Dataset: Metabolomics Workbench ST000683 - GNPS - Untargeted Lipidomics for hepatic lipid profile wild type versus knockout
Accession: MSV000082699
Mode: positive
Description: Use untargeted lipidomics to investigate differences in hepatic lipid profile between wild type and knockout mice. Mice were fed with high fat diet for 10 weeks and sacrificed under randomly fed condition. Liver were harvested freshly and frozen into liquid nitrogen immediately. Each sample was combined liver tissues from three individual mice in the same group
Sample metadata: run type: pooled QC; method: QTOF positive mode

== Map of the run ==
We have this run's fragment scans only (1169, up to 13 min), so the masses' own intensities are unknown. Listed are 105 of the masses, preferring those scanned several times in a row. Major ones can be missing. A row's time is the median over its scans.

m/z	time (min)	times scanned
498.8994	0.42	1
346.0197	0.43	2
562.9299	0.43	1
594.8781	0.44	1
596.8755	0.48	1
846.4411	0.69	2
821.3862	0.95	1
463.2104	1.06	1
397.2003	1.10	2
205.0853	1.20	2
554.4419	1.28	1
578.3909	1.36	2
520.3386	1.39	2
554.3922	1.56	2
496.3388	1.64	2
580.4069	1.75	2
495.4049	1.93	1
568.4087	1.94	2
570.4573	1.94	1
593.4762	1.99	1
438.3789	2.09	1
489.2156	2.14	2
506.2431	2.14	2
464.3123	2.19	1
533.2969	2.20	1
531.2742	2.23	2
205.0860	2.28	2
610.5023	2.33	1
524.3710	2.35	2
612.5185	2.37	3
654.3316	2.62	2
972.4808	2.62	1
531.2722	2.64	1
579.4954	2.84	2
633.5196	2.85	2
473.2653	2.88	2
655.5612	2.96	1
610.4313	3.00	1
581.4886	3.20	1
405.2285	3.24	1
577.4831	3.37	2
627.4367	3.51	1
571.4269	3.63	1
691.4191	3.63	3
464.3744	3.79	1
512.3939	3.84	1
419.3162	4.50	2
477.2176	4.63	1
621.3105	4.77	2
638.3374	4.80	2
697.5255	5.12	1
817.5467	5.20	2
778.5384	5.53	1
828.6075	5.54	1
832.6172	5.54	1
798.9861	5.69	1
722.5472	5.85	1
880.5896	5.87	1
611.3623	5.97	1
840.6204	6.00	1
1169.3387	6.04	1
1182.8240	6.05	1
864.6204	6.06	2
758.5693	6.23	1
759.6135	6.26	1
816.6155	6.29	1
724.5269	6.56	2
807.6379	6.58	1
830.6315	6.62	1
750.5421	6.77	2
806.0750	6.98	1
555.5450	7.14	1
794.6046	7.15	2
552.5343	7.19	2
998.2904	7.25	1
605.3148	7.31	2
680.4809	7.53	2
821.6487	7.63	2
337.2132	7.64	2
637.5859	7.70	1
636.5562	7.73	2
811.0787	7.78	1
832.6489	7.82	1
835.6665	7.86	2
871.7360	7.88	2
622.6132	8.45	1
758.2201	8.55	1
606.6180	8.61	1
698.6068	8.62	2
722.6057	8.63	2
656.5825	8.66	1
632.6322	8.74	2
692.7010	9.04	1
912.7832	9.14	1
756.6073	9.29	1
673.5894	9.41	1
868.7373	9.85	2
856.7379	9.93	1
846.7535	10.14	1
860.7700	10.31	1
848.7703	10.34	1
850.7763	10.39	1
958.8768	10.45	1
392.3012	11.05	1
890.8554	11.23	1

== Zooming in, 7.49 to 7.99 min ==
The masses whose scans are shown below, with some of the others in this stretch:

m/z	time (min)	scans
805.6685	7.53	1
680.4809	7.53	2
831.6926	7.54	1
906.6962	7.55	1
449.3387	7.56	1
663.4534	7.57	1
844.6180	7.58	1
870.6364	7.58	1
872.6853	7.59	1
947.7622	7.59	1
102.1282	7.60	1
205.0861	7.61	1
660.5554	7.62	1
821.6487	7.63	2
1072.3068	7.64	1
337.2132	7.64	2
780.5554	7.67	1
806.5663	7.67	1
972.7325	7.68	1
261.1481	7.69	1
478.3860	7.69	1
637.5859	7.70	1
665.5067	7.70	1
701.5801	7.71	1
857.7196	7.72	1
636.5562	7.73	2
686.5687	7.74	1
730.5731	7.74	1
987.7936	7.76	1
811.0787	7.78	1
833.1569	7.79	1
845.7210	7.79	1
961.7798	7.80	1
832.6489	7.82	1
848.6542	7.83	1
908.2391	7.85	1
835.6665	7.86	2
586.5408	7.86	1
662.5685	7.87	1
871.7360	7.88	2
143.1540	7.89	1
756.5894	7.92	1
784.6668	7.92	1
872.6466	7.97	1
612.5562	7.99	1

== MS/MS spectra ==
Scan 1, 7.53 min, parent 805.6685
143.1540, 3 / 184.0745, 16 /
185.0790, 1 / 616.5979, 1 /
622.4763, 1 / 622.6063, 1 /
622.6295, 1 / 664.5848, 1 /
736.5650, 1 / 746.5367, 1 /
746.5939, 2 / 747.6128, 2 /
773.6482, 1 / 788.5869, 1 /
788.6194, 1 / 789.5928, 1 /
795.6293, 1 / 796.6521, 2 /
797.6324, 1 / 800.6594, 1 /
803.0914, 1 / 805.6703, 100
Losses from the precursor: C3H9N to 746.5939. Low-mass fragments fit 143.1540 C8H19N2+. Formula: undetermined. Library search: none.

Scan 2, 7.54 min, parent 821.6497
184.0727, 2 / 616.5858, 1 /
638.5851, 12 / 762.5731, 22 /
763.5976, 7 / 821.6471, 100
Likely the lipid SM 41:2;O2 (C46H91N2O6P, [M+Na]+).
Annotated peaks: m/z 821.6471 C46H91N2NaO6P+ precursor; m/z 763.5976 C44H85NaO6P+; m/z 762.5731 C43H82NNaO6P+

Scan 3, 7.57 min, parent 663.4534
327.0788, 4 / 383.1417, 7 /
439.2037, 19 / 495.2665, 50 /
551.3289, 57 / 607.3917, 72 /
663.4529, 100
Tris(2,4-di-tert-butylphenyl)phosphate, C42H63O4P, [M+H]+, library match (level 2). SMILES CC(C)(C)c1ccc(OP(=O)(Oc2ccc(C(C)(C)C)cc2C(C)(C)C)Oc2ccc(C(C)(C)C)cc2C(C)(C)C)c(C(C)(C)C)c1.
Annotated peaks: m/z 663.4529 C42H64O4P+ precursor; m/z 607.3917 C38H56O4P+; m/z 551.3289 C34H48O4P+; m/z 495.2665 C30H40O4P+; m/z 439.2037 C26H32O4P+; m/z 383.1417 C22H24O4P+

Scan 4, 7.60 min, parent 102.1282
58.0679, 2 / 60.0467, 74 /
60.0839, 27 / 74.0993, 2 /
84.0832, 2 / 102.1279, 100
Best ion formula, uncertain: C6H16N+.

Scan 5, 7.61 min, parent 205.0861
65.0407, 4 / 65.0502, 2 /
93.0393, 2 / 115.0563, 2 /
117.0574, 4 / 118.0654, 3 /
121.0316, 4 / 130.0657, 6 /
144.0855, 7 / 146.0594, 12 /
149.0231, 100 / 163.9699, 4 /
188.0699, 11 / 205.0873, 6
Composition C12H13O3+; not identified further.
Chance of each structure for C12H14O4 [M+H-H2O]+: Diethyl phthalate, CCOC(=O)c1ccccc1C(=O)OCC 13%; Monobutyl phthalate, CCCCOC(=O)c1ccccc1C(=O)O 5%; other 82%
Annotated peaks: m/z 205.0873 C12H13O3+ precursor; m/z 149.0231 C8H5O3+

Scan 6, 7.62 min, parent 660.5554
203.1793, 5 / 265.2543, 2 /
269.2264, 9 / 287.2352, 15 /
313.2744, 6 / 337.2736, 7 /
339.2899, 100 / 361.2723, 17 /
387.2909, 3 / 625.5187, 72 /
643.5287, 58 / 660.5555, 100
The fragments point to diacylglycerol: DG 18:1_20:4, C41H70O5, [M+NH4]+.
Annotated peaks: m/z 660.5555 C41H74NO5+ precursor; m/z 643.5287 C41H71O5+; m/z 625.5187 C41H69O4+; m/z 361.2723 C23H37O3+; m/z 339.2899 C21H39O3+; m/z 337.2736 C21H37O3+; m/z 313.2744 C19H37O3+; m/z 269.2264 C20H29+; m/z 203.1793 C15H23+

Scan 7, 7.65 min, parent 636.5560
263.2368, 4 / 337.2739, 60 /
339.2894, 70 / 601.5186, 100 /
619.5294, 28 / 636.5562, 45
Level 3: DG 18:1_18:2 | C39H70O5 | [M+NH4]+.
Annotated peaks: m/z 636.5562 C39H74NO5+ precursor; m/z 619.5294 C39H71O5+; m/z 601.5186 C39H69O4+; m/z 339.2894 C21H39O3+; m/z 337.2739 C21H37O3+

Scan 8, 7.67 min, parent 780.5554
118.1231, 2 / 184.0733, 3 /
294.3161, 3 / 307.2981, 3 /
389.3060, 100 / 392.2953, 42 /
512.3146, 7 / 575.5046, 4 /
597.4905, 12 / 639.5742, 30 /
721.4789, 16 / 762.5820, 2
C44H79NO8P+; most likely C44H78NO8P as [M+H]+. No structure assigned.
Annotated peaks: m/z 721.4789 C41H70O8P+; m/z 639.5742 C43H75O3+; m/z 512.3146 C27H47NO6P+; m/z 392.2953 C27H38NO+; m/z 389.3060 C25H41O3+

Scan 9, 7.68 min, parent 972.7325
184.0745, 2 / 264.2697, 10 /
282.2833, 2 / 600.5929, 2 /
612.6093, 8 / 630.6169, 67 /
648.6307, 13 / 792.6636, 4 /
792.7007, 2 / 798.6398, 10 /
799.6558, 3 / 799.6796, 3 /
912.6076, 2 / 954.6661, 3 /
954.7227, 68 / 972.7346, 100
[M+H]+ of C54H101NO13. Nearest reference: Hex2Cer 18:1;O2/24:1; the fit is partial.
Annotated peaks: m/z 972.7346 C54H102NO13+ precursor; m/z 954.7227 C54H100NO12+; m/z 648.6307 C42H82NO3+; m/z 630.6169 C42H80NO2+; m/z 612.6093 C42H78NO+; m/z 264.2697 C18H34N+

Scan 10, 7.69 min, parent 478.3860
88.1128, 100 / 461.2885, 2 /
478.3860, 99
Best ion formula, uncertain: C29H52NO4+.
Annotated peaks: m/z 478.3860 C29H52NO4+ precursor; m/z 88.1128 C5H14N+

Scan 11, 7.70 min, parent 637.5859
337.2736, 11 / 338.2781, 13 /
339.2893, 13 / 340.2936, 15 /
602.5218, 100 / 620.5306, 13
Best ion formula, uncertain: C39H77N2O4+. Some main peaks are unassigned, so the spectrum may be mixed.

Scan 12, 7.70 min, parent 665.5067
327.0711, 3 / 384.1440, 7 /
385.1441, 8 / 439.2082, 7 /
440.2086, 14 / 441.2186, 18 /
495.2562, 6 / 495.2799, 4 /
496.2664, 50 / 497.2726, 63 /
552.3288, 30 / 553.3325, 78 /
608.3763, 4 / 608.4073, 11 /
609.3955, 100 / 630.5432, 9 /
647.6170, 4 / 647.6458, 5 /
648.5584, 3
Best ion formula, uncertain: C41H70NaO5+. This ion alone may not settle the call.

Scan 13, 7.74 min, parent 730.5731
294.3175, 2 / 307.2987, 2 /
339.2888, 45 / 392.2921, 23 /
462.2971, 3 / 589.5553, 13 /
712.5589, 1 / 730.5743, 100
A weak lead: PE O-36:2, C41H80NO7P, [M+H]+.
Annotated peaks: m/z 730.5743 C41H81NO7P+ precursor; m/z 589.5553 C39H73O3+; m/z 462.2971 C23H45NO6P+; m/z 392.2921 C20H43NO4P+; m/z 339.2888 C21H39O3+; m/z 307.2987 C21H39O+

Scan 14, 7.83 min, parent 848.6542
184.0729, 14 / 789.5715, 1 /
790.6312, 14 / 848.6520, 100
C50H91NO7P+; most likely C50H90NO7P as [M+H]+. No structure assigned. This scan alone may not settle the call.
Annotated peaks: m/z 848.6520 C50H91NO7P+ precursor; m/z 184.0729 C5H15NO4P+

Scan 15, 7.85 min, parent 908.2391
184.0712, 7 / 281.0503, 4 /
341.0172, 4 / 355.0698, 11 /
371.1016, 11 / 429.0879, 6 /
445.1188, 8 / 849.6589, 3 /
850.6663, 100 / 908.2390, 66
Reads as siloxane background ion. This scan alone may not settle the call.

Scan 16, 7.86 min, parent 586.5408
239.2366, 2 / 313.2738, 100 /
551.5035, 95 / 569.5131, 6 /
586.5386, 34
DG 16:0_16:0, C35H68O5, [M+NH4]+; diacylglycerol by its class-specific fragments.
Annotated peaks: m/z 586.5386 C35H72NO5+ precursor; m/z 569.5131 C35H69O5+; m/z 551.5035 C35H67O4+; m/z 313.2738 C19H37O3+

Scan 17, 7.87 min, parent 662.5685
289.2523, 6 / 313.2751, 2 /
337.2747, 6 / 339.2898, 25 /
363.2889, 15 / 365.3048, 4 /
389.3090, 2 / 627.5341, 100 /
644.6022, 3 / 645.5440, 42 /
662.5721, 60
The fragments point to diacylglycerol: DG 18:1_20:3, C41H72O5, [M+NH4]+.
Annotated peaks: m/z 662.5721 C41H76NO5+ precursor; m/z 645.5440 C41H73O5+; m/z 627.5341 C41H71O4+; m/z 363.2889 C23H39O3+; m/z 339.2898 C21H39O3+; m/z 337.2747 C21H37O3+; m/z 289.2523 C20H33O+

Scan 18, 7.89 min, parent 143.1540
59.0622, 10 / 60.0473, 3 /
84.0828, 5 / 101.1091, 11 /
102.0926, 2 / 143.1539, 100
Best ion formula, uncertain: C8H19N2+. This ion alone may not settle the call.

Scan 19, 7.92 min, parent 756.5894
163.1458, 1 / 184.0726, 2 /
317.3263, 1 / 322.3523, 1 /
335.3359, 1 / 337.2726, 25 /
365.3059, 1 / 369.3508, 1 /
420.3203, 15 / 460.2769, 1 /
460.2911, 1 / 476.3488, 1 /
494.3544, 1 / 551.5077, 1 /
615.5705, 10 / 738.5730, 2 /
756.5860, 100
Composition C43H83NO7P+; not identified further.
Annotated peaks: m/z 756.5860 C43H83NO7P+ precursor; m/z 615.5705 C41H75O3+; m/z 337.2726 C21H37O3+; m/z 184.0726 C5H15NO4P+

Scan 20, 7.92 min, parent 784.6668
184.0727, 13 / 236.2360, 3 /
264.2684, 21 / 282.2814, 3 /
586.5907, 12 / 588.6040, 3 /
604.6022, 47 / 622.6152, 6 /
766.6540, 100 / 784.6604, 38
C46H90NO8+; most likely C46H89NO8 as [M+H]+. No structure assigned.
Annotated peaks: m/z 784.6604 C46H90NO8+ precursor; m/z 766.6540 C46H88NO7+; m/z 622.6152 C40H80NO3+; m/z 604.6022 C40H78NO2+; m/z 586.5907 C40H76NO+; m/z 264.2684 C18H34N+

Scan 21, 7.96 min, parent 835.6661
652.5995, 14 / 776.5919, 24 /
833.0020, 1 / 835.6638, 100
Likely the lipid SM 42:2;O2 (C47H93N2O6P, [M+Na]+).
Annotated peaks: m/z 835.6638 C47H93N2NaO6P+ precursor; m/z 776.5919 C44H84NNaO6P+

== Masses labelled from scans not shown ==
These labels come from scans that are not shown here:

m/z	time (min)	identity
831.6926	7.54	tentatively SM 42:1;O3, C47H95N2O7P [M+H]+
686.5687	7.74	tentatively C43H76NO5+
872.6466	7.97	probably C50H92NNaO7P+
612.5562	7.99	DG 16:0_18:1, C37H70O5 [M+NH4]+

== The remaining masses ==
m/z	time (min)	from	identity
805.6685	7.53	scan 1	no label
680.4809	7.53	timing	probably [M+NH4]+ of the molecule that gives 663.4534 (putatively Tris(2,4-di-tert-butylphenyl)phosphate), usually a lab contaminant
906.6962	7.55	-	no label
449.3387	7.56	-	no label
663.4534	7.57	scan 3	putatively Tris(2,4-di-tert-butylphenyl)phosphate, C42H63O4P [M+H]+, usually a lab contaminant
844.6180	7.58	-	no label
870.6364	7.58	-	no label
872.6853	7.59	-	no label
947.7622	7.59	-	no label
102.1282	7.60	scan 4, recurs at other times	tentatively C6H16N+ (perhaps background, or a peak's tail)
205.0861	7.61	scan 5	C12H13O3+
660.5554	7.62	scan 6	DG 18:1_20:4, C41H70O5 [M+NH4]+
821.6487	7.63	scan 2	likely SM 41:2;O2, C46H91N2O6P [M+Na]+
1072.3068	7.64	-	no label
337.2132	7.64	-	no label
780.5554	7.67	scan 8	probably C44H78NO8P [M+H]+
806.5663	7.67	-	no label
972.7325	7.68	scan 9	tentatively Hex2Cer 18:1;O2/24:1 or an isomer, C54H101NO13 [M+H]+
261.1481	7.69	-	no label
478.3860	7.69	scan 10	tentatively C29H52NO4+
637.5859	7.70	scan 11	tentatively C39H77N2O4+ (the spectrum may be mixed)
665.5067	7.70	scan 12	tentatively C41H70NaO5+
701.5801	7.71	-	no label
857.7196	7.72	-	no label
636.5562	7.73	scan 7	DG 18:1_18:2, C39H70O5 [M+NH4]+
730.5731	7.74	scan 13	tentatively PE O-36:2, C41H80NO7P [M+H]+
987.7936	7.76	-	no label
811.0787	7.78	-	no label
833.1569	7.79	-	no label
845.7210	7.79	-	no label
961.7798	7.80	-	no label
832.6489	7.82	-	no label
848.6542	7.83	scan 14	probably C50H90NO7P [M+H]+
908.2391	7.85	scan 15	probably a siloxane background ion
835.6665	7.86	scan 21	likely SM 42:2;O2, C47H93N2O6P [M+Na]+
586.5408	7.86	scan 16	DG 16:0_16:0, C35H68O5 [M+NH4]+
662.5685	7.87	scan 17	DG 18:1_20:3, C41H72O5 [M+NH4]+
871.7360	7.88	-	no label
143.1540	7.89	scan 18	tentatively C8H19N2+
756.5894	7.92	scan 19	C43H83NO7P+
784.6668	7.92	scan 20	probably C46H89NO8 [M+H]+

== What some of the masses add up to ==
- At 7.57 min, 2 masses probably come from one molecule, putatively Tris(2,4-di-tert-butylphenyl)phosphate (C42H63O4P), usually a lab contaminant: 663.4534 [M+H]+ and 680.4809 [M+NH4]+.